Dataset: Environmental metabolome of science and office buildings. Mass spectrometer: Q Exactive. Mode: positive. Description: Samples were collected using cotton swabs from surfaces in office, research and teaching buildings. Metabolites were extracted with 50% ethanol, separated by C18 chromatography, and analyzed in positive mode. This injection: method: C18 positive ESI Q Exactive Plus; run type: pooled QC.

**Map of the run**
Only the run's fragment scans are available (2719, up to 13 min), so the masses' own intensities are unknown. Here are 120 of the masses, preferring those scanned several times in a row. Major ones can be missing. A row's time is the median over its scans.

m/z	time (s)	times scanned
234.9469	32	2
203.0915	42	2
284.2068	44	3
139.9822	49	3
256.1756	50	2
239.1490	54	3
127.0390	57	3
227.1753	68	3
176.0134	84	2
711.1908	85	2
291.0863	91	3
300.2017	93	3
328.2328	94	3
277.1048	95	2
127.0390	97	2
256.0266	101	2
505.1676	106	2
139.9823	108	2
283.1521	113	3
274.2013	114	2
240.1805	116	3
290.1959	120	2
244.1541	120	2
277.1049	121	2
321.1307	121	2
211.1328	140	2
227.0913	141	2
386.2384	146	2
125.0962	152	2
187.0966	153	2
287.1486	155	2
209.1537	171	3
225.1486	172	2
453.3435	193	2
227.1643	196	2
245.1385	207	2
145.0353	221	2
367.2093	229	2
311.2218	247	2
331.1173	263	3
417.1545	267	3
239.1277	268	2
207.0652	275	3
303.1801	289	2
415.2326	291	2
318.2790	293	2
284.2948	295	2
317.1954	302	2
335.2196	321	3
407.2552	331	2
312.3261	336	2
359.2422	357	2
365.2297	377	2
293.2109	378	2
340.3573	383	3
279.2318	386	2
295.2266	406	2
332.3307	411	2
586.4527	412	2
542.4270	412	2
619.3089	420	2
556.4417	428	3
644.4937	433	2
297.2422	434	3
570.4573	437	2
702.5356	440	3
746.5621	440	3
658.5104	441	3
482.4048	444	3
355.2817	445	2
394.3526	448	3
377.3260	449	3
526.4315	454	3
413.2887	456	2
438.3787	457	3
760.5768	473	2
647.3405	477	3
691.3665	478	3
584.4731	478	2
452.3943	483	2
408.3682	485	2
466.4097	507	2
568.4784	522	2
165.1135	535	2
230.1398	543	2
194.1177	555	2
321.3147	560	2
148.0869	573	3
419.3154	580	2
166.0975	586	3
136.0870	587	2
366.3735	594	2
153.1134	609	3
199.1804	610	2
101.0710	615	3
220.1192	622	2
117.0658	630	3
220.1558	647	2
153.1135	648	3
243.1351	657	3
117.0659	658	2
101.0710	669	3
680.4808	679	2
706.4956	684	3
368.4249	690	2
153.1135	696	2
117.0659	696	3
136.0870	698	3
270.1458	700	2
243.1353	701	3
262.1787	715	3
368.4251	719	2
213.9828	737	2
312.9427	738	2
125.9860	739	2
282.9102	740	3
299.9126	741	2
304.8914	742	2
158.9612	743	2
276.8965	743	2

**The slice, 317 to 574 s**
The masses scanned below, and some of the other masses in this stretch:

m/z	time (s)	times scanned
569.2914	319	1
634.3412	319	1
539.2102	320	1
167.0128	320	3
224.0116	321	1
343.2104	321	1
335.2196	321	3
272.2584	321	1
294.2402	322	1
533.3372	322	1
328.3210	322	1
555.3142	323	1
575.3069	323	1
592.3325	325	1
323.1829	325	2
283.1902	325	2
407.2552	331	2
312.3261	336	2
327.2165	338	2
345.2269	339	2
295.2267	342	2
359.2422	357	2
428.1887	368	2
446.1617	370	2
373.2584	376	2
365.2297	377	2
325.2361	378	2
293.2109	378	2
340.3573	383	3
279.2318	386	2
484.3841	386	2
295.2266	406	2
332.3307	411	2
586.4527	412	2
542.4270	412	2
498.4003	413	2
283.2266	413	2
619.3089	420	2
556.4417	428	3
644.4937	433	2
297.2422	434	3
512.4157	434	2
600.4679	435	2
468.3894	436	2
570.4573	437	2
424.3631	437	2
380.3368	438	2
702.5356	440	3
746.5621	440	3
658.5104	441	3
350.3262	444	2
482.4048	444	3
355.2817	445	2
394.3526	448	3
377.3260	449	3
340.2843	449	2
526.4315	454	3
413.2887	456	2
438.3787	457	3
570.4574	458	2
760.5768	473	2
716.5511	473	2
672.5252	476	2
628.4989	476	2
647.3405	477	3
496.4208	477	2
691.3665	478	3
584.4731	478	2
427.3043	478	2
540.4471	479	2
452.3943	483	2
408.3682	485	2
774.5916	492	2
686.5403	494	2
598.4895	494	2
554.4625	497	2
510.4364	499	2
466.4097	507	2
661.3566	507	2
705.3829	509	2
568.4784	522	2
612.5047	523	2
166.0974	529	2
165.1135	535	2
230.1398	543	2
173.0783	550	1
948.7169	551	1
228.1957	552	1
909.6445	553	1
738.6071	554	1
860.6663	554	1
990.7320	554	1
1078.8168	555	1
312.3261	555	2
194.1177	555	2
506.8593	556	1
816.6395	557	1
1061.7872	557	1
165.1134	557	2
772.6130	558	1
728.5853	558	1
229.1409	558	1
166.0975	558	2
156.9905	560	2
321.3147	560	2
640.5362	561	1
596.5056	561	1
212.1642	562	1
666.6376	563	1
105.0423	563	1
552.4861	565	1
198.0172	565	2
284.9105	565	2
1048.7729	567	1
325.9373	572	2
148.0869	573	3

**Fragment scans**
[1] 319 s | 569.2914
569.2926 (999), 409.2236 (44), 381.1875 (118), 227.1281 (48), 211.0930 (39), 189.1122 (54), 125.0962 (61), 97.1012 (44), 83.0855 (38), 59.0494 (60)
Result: Ion formula probably C27H46NaO11+.
Peaks: m/z 59.0494 C3H7O+; m/z 83.0855 C6H11+; m/z 97.1012 C7H13+; m/z 125.0962 C8H13O+; m/z 189.1122 C9H17O4+; m/z 211.0930 C9H16NaO4+; m/z 227.1281 C12H19O4+; m/z 381.1875 C18H30NaO7+; m/z 569.2926 C27H46NaO11+ (precursor)

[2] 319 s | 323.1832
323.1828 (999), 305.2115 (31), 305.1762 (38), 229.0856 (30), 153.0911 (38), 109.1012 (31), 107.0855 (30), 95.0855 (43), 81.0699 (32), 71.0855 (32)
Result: C16H28NaO5+; most likely C16H28O5 as [M+Na]+. No structure assigned. A better scan would help confirm this.
Peaks: m/z 71.0855 C5H11+; m/z 81.0699 C6H9+; m/z 95.0855 C7H11+; m/z 107.0855 C8H11+; m/z 109.1012 C8H13+; m/z 153.0911 C9H13O2+; m/z 323.1828 C16H28NaO5+ (precursor)

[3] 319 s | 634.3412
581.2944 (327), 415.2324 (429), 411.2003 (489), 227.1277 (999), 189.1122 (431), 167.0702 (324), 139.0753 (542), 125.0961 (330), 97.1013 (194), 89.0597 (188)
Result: Ion formula probably C30H52NO13+.
Peaks: m/z 89.0597 C4H9O2+; m/z 97.1013 C7H13+; m/z 125.0961 C8H13O+; m/z 139.0753 C8H11O2+; m/z 167.0702 C9H11O3+; m/z 189.1122 C9H17O4+; m/z 227.1277 C12H19O4+; m/z 411.2003 C21H31O8+; m/z 415.2324 C21H35O8+; m/z 581.2944 C30H45O11+ (2 H2O + NH3 lost)

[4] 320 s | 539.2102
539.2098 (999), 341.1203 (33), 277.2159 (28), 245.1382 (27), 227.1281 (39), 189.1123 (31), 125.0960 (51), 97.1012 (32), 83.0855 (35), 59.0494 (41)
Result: Low-mass fragments fit 125.0960 C8H13O+, 97.1012 C7H13+, 83.0855 C6H11+, 59.0494 C3H7O+. Tentative formulas, best first: C24H36NaO12+ 0.42.

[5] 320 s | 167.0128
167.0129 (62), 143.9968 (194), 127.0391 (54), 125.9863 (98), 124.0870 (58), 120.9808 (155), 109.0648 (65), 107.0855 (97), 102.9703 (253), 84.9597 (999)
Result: Likely inorganic or metal-containing ion.

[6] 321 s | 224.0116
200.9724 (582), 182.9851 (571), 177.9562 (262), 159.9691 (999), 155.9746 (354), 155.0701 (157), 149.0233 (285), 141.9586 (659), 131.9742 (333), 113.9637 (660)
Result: Probably not a sample metabolite as such: iron adduct ion, FeC7H10N3O2+.

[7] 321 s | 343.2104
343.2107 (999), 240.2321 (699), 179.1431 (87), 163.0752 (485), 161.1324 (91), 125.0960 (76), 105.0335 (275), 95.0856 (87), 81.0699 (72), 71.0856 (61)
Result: Ion formula probably C18H31O6+. A better scan would help confirm this.
Peaks: m/z 71.0856 C5H11+; m/z 81.0699 C6H9+; m/z 95.0856 C7H11+; m/z 105.0335 C7H5O+; m/z 125.0960 C8H13O+; m/z 161.1324 C12H17+; m/z 163.0752 C10H11O2+; m/z 179.1431 C12H19O+; m/z 343.2107 C18H31O6+ (precursor)

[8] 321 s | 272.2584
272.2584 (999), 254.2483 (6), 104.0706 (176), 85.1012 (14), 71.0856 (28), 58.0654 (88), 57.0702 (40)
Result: Likely 2-(Dodecyldimethylammonio)acetate, CCCCCCCCCCCC[N+](C)(C)CC(=O)[O-] or a close isomer (C16H33NO2, [M+H]+). Class: Carboxylic acids and derivatives.
Peaks: m/z 57.0702 C4H9+; m/z 58.0654 C3H8N+; m/z 71.0856 C5H11+; m/z 85.1012 C6H13+; m/z 104.0706 C4H10NO2+; m/z 272.2584 C16H34NO2+ (precursor)

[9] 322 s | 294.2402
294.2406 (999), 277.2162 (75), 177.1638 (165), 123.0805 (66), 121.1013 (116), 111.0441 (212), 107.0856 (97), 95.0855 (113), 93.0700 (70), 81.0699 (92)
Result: Appears at about the same time as scan 8, and together they fit one molecule, C16H33NO2, as [M+H]+ there and [M+Na]+ here. So this ion is probably C16H33NNaO2+.
Peaks: m/z 81.0699 C6H9+; m/z 93.0700 C7H9+; m/z 95.0855 C7H11+; m/z 107.0856 C8H11+; m/z 121.1013 C9H13+; m/z 123.0805 C8H11O+; m/z 177.1638 C13H21+; m/z 294.2406 C16H33NNaO2+ (precursor)

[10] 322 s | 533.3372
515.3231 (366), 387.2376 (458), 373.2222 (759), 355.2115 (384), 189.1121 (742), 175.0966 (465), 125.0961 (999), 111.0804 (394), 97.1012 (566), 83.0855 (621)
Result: Low-mass fragments fit 125.0961 C8H13O+, 111.0804 C7H11O+, 97.1012 C7H13+, 83.0855 C6H11+.

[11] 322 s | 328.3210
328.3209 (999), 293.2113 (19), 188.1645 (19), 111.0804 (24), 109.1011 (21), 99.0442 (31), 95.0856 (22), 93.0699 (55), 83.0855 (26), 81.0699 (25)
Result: Ion formula probably C20H42NO2+.
Peaks: m/z 81.0699 C6H9+; m/z 83.0855 C6H11+; m/z 93.0699 C7H9+; m/z 95.0856 C7H11+; m/z 99.0442 C5H7O2+; m/z 109.1011 C8H13+; m/z 111.0804 C7H11O+; m/z 188.1645 C10H22NO2+; m/z 328.3209 C20H42NO2+ (precursor)

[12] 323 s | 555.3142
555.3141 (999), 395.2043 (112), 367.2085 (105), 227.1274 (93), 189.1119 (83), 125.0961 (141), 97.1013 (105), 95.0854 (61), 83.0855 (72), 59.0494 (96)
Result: Ion formula probably C27H48NaO10+.
Peaks: m/z 59.0494 C3H7O+; m/z 83.0855 C6H11+; m/z 95.0854 C7H11+; m/z 97.1013 C7H13+; m/z 125.0961 C8H13O+; m/z 189.1119 C9H17O4+; m/z 227.1274 C12H19O4+; m/z 367.2085 C18H32NaO6+; m/z 395.2043 C19H32NaO7+; m/z 555.3141 C27H48NaO10+ (precursor)

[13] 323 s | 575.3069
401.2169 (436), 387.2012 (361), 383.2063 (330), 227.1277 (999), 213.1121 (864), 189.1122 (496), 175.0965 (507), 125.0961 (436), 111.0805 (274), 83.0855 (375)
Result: Ion formula probably C28H47O12+.
Peaks: m/z 83.0855 C6H11+; m/z 111.0805 C7H11O+; m/z 125.0961 C8H13O+; m/z 175.0965 C8H15O4+; m/z 189.1122 C9H17O4+; m/z 213.1121 C11H17O4+; m/z 227.1277 C12H19O4+; m/z 383.2063 C20H31O7+; m/z 387.2012 C19H31O8+; m/z 401.2169 C20H33O8+

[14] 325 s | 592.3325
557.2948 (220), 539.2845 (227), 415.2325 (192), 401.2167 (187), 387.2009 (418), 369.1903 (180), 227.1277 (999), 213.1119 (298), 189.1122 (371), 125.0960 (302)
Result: Ion formula probably C28H50NO12+.
Peaks: m/z 125.0960 C8H13O+; m/z 189.1122 C9H17O4+; m/z 213.1119 C11H17O4+; m/z 227.1277 C12H19O4+; m/z 369.1903 C19H29O7+; m/z 387.2009 C19H31O8+; m/z 401.2167 C20H33O8+; m/z 415.2325 C21H35O8+; m/z 539.2845 C28H43O10+ (2 H2O + NH3 lost); m/z 557.2948 C28H45O11+ (H2O + NH3 lost)

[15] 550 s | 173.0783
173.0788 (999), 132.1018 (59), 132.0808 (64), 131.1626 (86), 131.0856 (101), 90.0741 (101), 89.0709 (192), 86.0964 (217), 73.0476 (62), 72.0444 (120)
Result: Unknown.

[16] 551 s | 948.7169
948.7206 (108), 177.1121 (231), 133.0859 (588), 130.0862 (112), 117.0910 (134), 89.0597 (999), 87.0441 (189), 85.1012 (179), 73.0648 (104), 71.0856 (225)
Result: C48H102NO16+; most likely C48H98O16 as [M+NH4]+. No structure assigned.
Peaks: m/z 71.0856 C5H11+; m/z 73.0648 C4H9O+; m/z 85.1012 C6H13+; m/z 87.0441 C4H7O2+; m/z 89.0597 C4H9O2+; m/z 117.0910 C6H13O2+; m/z 133.0859 C6H13O3+; m/z 177.1121 C8H17O4+; m/z 948.7206 C48H102NO16+ (precursor)
Ranked candidates for C48H98O16 [M+NH4]+: 0.48 CCCCCCCCCCCCCCCCCCOCCOCCOCCOCCOCCOCCOCCOCCOCCOCCOCCOCCOCCOCCOCCO; 0.52 other

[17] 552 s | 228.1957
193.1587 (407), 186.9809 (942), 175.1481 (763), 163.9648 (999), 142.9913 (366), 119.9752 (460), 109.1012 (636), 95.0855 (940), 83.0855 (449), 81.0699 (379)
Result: Ion formula C13H26NO2+; adduct and structure open.
Peaks: m/z 81.0699 C6H9+; m/z 83.0855 C6H11+; m/z 95.0855 C7H11+; m/z 109.1012 C8H13+; m/z 175.1481 C13H19+ (2 H2O + NH3 lost); m/z 193.1587 C13H21O+ (H2O + NH3 lost)

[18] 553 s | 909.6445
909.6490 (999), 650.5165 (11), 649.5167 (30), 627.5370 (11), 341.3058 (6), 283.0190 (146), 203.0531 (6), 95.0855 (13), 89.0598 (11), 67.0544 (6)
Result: Ion formula probably C46H94NaO15+. This ion alone may not settle the call.

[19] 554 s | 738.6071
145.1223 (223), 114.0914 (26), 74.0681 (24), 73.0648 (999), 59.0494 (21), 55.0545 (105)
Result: Low-mass fragments fit 145.1223 C8H17O2+, 73.0648 C4H9O+, 55.0545 C4H7+.

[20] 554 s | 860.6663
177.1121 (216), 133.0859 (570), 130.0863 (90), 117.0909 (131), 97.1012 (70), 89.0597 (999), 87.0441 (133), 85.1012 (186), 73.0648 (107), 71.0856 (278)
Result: Tentatively CCCCCCCCCCCCCCCCCCOCCOCCOCCOCCOCCOCCOCCOCCOCCOCCOCCOCCOCCO or a related isomer (C44H90O14, [M+NH4]+). Class: Organooxygen compounds.
Peaks: m/z 71.0856 C5H11+; m/z 73.0648 C4H9O+; m/z 85.1012 C6H13+; m/z 87.0441 C4H7O2+; m/z 89.0597 C4H9O2+; m/z 97.1012 C7H13+; m/z 117.0909 C6H13O2+; m/z 133.0859 C6H13O3+; m/z 177.1121 C8H17O4+

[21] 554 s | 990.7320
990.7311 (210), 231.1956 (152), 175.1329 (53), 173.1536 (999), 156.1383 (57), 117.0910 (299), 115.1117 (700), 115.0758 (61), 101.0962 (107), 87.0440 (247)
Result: Low-mass fragments fit 173.1536 C10H21O2+, 156.1383 C9H18NO+, 117.0910 C6H13O2+, 115.1117 C7H15O+, 115.0758 C6H11O2+, 101.0962 C6H13O+, 87.0440 C4H7O2+.

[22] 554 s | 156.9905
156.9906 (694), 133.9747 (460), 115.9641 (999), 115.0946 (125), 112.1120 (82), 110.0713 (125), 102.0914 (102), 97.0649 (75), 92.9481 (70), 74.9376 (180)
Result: Likely inorganic or metal-containing ion. A better scan would help confirm this.

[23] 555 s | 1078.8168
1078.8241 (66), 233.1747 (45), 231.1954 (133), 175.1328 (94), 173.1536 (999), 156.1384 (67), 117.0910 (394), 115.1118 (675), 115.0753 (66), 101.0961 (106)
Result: Low-mass fragments fit 173.1536 C10H21O2+, 156.1384 C9H18NO+, 117.0910 C6H13O2+, 115.1118 C7H15O+, 115.0753 C6H11O2+, 101.0961 C6H13O+.

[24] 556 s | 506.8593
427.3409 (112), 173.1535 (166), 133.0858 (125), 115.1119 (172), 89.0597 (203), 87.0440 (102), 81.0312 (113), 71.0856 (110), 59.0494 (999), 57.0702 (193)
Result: Low-mass fragments fit 173.1535 C10H21O2+, 133.0858 C6H13O3+, 115.1119 C7H15O+, 89.0597 C4H9O2+, 87.0440 C4H7O2+, 71.0856 C5H11+, 59.0494 C3H7O+, 57.0702 C4H9+. Commonly read as 89.0597 (polyethylene glycol unit), though other structures fit.

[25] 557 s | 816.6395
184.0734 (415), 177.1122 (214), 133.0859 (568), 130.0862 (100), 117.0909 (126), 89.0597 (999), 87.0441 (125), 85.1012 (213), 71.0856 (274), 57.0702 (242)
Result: Low-mass fragments fit 133.0859 C6H13O3+, 130.0862 C6H12NO2+, 117.0909 C6H13O2+, 89.0597 C4H9O2+, 87.0441 C4H7O2+, 85.1012 C6H13+, 71.0856 C5H11+, 57.0702 C4H9+. Commonly read as 133.0859 (polyethylene glycol unit), 89.0597 (polyethylene glycol unit), though other structures fit.

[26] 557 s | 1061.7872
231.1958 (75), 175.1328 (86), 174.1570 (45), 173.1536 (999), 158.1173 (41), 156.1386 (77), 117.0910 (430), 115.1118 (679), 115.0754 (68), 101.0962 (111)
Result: Low-mass fragments fit 173.1536 C10H21O2+, 156.1386 C9H18NO+, 117.0910 C6H13O2+, 115.1118 C7H15O+, 115.0754 C6H11O2+, 101.0962 C6H13O+.

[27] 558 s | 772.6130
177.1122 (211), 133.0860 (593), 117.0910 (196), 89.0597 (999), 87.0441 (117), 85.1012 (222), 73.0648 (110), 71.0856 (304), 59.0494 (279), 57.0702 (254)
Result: Tentatively CCCCCCCCCCCCCCCCCCOCCOCCOCCOCCOCCOCCOCCOCCOCCOCCOCCO or a related isomer (C40H82O12, [M+NH4]+). Class: Organooxygen compounds.
Peaks: m/z 57.0702 C4H9+; m/z 59.0494 C3H7O+; m/z 71.0856 C5H11+; m/z 73.0648 C4H9O+; m/z 85.1012 C6H13+; m/z 87.0441 C4H7O2+; m/z 89.0597 C4H9O2+; m/z 117.0910 C6H13O2+; m/z 133.0860 C6H13O3+; m/z 177.1122 C8H17O4+

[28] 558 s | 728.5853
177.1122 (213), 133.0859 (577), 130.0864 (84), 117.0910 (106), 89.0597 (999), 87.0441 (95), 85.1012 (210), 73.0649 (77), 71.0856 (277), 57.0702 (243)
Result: Tentatively CCCCCCCCCCCCCCCCCCOCCOCCOCCOCCOCCOCCOCCOCCOCCOCCO or a related isomer (C38H78O11, [M+NH4]+). Class: Organooxygen compounds.
Peaks: m/z 57.0702 C4H9+; m/z 71.0856 C5H11+; m/z 73.0649 C4H9O+; m/z 85.1012 C6H13+; m/z 87.0441 C4H7O2+; m/z 117.0910 C6H13O2+

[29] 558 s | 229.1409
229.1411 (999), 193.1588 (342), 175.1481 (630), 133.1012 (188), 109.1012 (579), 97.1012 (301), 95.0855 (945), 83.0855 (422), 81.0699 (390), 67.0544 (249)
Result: Unassigned.

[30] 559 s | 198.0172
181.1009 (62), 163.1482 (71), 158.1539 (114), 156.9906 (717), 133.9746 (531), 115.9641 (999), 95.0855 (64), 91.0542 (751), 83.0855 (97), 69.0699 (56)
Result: Not annotated.

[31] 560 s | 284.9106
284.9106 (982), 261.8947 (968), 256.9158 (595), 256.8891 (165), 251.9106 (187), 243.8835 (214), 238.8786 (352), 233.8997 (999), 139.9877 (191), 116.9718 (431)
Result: Likely inorganic or metal-containing ion.

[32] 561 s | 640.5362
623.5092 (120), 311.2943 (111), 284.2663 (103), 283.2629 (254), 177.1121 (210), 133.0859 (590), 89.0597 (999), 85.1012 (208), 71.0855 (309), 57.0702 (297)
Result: Tentatively CCCCCCCCCCCCCCCCCCOCCOCCOCCOCCOCCOCCOCCOCCO or a related isomer (C34H70O9, [M+NH4]+). Class: Organooxygen compounds.
Peaks: m/z 57.0702 C4H9+; m/z 71.0855 C5H11+; m/z 85.1012 C6H13+; m/z 283.2629 C18H35O2+; m/z 311.2943 C20H39O2+; m/z 623.5092 C34H71O9+ (NH3 lost)

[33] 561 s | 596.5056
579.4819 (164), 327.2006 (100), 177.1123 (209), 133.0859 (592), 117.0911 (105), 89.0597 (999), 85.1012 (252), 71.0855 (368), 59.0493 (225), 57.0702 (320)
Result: Low-mass fragments fit 133.0859 C6H13O3+, 117.0911 C6H13O2+, 89.0597 C4H9O2+, 85.1012 C6H13+, 71.0855 C5H11+, 59.0493 C3H7O+, 57.0702 C4H9+. Commonly read as 133.0859 (polyethylene glycol unit), 89.0597 (polyethylene glycol unit), though other structures fit.

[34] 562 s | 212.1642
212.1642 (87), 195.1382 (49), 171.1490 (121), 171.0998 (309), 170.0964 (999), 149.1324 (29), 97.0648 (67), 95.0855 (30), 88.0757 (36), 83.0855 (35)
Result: Ion formula probably C12H22NO2+. Some main peaks are unassigned, so the spectrum may be mixed.

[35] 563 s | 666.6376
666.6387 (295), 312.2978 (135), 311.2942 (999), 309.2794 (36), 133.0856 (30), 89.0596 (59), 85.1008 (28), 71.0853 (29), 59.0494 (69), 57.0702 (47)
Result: Ion formula probably C42H84NO4+.
Peaks: m/z 57.0702 C4H9+; m/z 59.0494 C3H7O+; m/z 311.2942 C20H39O2+; m/z 666.6387 C42H84NO4+ (precursor)

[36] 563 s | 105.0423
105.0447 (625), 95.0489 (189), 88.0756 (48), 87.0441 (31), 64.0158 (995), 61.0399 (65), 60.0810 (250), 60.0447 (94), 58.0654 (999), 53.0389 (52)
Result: Low-mass fragments fit 60.0447 C2H6NO+, 53.0389 C4H5+.

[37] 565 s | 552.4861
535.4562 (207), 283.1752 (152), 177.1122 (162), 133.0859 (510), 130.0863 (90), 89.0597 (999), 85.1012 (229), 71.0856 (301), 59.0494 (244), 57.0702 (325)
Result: Tentatively CCCCCCCCCCCCCCCCCCOCCOCCOCCOCCOCCOCCO or a related isomer (C30H62O7, [M+NH4]+). Class: Organooxygen compounds.
Peaks: m/z 57.0702 C4H9+; m/z 59.0494 C3H7O+; m/z 71.0856 C5H11+; m/z 85.1012 C6H13+; m/z 283.1752 C12H27O7+; m/z 535.4562 C30H63O7+ (NH3 lost)

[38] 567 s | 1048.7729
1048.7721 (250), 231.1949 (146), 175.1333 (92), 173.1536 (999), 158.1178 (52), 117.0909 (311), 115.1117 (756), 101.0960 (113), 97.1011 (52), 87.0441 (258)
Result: Low-mass fragments fit 173.1536 C10H21O2+, 158.1178 C8H16NO2+, 117.0909 C6H13O2+, 115.1117 C7H15O+, 101.0960 C6H13O+, 97.1011 C7H13+, 87.0441 C4H7O2+.

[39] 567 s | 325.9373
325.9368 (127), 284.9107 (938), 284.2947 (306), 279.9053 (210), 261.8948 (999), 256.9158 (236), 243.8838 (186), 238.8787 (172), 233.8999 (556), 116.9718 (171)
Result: Likely inorganic or metal-containing ion.

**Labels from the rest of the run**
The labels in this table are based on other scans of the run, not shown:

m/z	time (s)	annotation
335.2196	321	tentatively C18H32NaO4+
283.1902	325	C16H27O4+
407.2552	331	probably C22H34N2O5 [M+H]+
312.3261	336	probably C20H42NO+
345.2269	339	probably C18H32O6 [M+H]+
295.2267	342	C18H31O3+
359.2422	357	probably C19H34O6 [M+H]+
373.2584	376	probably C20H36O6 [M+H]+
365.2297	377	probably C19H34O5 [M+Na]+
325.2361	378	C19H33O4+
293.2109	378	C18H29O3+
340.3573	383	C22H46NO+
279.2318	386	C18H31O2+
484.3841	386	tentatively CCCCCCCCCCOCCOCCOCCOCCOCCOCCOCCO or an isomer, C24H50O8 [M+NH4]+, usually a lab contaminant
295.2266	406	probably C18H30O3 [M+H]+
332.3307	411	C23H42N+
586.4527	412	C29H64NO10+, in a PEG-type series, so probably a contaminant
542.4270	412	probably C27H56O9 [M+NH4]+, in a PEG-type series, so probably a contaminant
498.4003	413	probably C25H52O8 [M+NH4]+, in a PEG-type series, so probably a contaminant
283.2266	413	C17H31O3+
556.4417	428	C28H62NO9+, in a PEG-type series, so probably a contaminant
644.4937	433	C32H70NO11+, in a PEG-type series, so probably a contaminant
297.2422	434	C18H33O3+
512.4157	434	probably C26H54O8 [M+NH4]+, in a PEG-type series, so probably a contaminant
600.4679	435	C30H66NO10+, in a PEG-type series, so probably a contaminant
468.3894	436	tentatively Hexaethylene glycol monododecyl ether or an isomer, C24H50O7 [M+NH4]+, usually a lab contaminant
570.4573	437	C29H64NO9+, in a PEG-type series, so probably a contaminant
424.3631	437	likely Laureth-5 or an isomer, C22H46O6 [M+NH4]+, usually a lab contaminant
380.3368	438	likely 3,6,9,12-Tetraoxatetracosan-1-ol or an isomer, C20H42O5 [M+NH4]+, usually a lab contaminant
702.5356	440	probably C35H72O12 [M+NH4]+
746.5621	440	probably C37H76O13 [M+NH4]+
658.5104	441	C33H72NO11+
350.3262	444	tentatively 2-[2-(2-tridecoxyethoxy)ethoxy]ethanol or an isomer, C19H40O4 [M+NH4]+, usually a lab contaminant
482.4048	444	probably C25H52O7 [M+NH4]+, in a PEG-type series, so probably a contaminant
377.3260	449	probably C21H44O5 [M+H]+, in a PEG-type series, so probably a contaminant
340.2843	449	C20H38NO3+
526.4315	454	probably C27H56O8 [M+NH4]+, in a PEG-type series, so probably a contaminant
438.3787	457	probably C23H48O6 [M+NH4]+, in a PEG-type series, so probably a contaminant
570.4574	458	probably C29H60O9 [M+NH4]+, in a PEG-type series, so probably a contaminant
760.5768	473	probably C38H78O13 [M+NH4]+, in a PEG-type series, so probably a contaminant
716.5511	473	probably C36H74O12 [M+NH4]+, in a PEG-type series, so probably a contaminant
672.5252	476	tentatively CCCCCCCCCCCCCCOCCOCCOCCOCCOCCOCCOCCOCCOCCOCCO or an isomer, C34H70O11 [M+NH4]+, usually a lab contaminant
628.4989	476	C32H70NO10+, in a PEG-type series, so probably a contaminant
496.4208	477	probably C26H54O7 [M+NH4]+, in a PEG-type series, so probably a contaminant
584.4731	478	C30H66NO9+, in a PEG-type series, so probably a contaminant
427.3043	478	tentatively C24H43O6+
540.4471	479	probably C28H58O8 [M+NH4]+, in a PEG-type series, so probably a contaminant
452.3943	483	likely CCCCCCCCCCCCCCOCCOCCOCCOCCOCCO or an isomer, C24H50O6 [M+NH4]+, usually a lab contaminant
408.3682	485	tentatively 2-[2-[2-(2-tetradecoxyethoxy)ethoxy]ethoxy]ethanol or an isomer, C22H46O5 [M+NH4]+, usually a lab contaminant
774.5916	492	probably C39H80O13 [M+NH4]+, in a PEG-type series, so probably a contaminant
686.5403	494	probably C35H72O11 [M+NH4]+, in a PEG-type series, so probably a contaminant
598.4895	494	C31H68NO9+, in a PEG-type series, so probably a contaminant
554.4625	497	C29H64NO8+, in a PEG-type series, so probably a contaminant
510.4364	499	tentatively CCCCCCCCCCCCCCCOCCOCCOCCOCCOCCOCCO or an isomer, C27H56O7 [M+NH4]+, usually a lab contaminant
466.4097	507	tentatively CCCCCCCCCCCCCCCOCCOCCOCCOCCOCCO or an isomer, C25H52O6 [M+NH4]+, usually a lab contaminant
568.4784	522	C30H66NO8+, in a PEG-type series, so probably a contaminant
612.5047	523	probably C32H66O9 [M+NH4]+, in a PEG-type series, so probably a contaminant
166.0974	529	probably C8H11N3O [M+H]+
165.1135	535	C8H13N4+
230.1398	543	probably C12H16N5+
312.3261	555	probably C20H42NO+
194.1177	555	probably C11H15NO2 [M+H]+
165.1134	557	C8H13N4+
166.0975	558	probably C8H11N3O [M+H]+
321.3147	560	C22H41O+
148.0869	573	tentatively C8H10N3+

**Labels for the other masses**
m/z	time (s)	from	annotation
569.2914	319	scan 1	tentatively C27H46NaO11+
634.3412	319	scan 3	tentatively C30H52NO13+
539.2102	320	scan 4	unlabelled
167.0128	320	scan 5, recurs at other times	probably an inorganic or metal-containing ion (perhaps background, or a peak's tail)
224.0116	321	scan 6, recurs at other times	probably an iron adduct ion (perhaps background, or a peak's tail)
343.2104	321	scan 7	tentatively C18H31O6+
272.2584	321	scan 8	likely 2-(Dodecyldimethylammonio)acetate or an isomer, C16H33NO2 [M+H]+, usually a lab contaminant
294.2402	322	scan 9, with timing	probably [M+Na]+ of the molecule that gives 272.2584 (likely 2-(Dodecyldimethylammonio)acetate or an isomer), usually a lab contaminant
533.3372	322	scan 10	unlabelled
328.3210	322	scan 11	tentatively C20H42NO2+
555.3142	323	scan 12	tentatively C27H48NaO10+
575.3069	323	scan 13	tentatively C28H47O12+
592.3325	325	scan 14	tentatively C28H50NO12+
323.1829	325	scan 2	probably C16H28O5 [M+Na]+
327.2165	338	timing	probably [M+H-H2O]+ of the molecule that gives 345.2269 (C18H32O6)
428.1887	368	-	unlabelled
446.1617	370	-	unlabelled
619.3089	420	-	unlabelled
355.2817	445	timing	probably [M+Na]+ of the molecule that gives 350.3262 (tentatively 2-[2-(2-tridecoxyethoxy)ethoxy]ethanol or an isomer), usually a lab contaminant
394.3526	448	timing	probably [M+NH4]+ of the molecule that gives 377.3260 (C21H44O5), in a PEG-type series, so probably a contaminant
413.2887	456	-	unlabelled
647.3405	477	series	probably a PEG-type polymer or detergent, one of a series with steps of C2H4O
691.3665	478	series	probably a PEG-type polymer or detergent, one of a series with steps of C2H4O
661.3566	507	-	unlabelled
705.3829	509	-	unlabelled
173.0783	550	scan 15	unlabelled
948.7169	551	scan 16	probably C48H98O16 [M+NH4]+
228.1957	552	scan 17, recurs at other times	C13H26NO2+ (perhaps background, or a peak's tail)
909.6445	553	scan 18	tentatively C46H94NaO15+
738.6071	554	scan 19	unlabelled
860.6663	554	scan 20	tentatively CCCCCCCCCCCCCCCCCCOCCOCCOCCOCCOCCOCCOCCOCCOCCOCCOCCOCCOCCO or an isomer, C44H90O14 [M+NH4]+, usually a lab contaminant
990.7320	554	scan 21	unlabelled
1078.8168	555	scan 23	unlabelled
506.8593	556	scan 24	unlabelled
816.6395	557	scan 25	unlabelled
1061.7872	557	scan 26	unlabelled
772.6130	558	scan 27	tentatively CCCCCCCCCCCCCCCCCCOCCOCCOCCOCCOCCOCCOCCOCCOCCOCCOCCO or an isomer, C40H82O12 [M+NH4]+, usually a lab contaminant
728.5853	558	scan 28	tentatively CCCCCCCCCCCCCCCCCCOCCOCCOCCOCCOCCOCCOCCOCCOCCOCCO or an isomer, C38H78O11 [M+NH4]+, usually a lab contaminant
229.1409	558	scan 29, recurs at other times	unlabelled (perhaps background, or a peak's tail)
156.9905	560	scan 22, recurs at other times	probably an inorganic or metal-containing ion (perhaps background, or a peak's tail)
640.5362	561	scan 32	tentatively CCCCCCCCCCCCCCCCCCOCCOCCOCCOCCOCCOCCOCCOCCO or an isomer, C34H70O9 [M+NH4]+, usually a lab contaminant
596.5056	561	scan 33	unlabelled
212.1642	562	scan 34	tentatively C12H22NO2+ (the spectrum may be mixed)
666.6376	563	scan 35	tentatively C42H84NO4+
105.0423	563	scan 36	unlabelled
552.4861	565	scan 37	tentatively CCCCCCCCCCCCCCCCCCOCCOCCOCCOCCOCCOCCO or an isomer, C30H62O7 [M+NH4]+, usually a lab contaminant
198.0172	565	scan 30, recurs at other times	unlabelled (perhaps background, or a peak's tail)
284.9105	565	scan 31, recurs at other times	probably an inorganic or metal-containing ion (perhaps background, or a peak's tail)
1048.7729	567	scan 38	unlabelled
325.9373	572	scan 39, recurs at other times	probably an inorganic or metal-containing ion (perhaps background, or a peak's tail)

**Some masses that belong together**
- At 321 s, 2 masses probably come from one molecule, likely 2-(Dodecyldimethylammonio)acetate or an isomer (C16H33NO2), usually a lab contaminant: 272.2584 [M+H]+ and 294.2402 [M+Na]+.
- At 339 s, 2 masses probably come from one molecule, C18H32O6: 345.2269 [M+H]+ and 327.2165 [M+H-H2O]+.
- At 444 s, 2 masses probably come from one molecule, tentatively 2-[2-(2-tridecoxyethoxy)ethoxy]ethanol or an isomer (C19H40O4), usually a lab contaminant: 350.3262 [M+NH4]+ and 355.2817 [M+Na]+.
- At 449 s, 2 masses probably come from one molecule, C21H44O5, in a PEG-type series, so probably a contaminant: 377.3260 [M+H]+ and 394.3526 [M+NH4]+.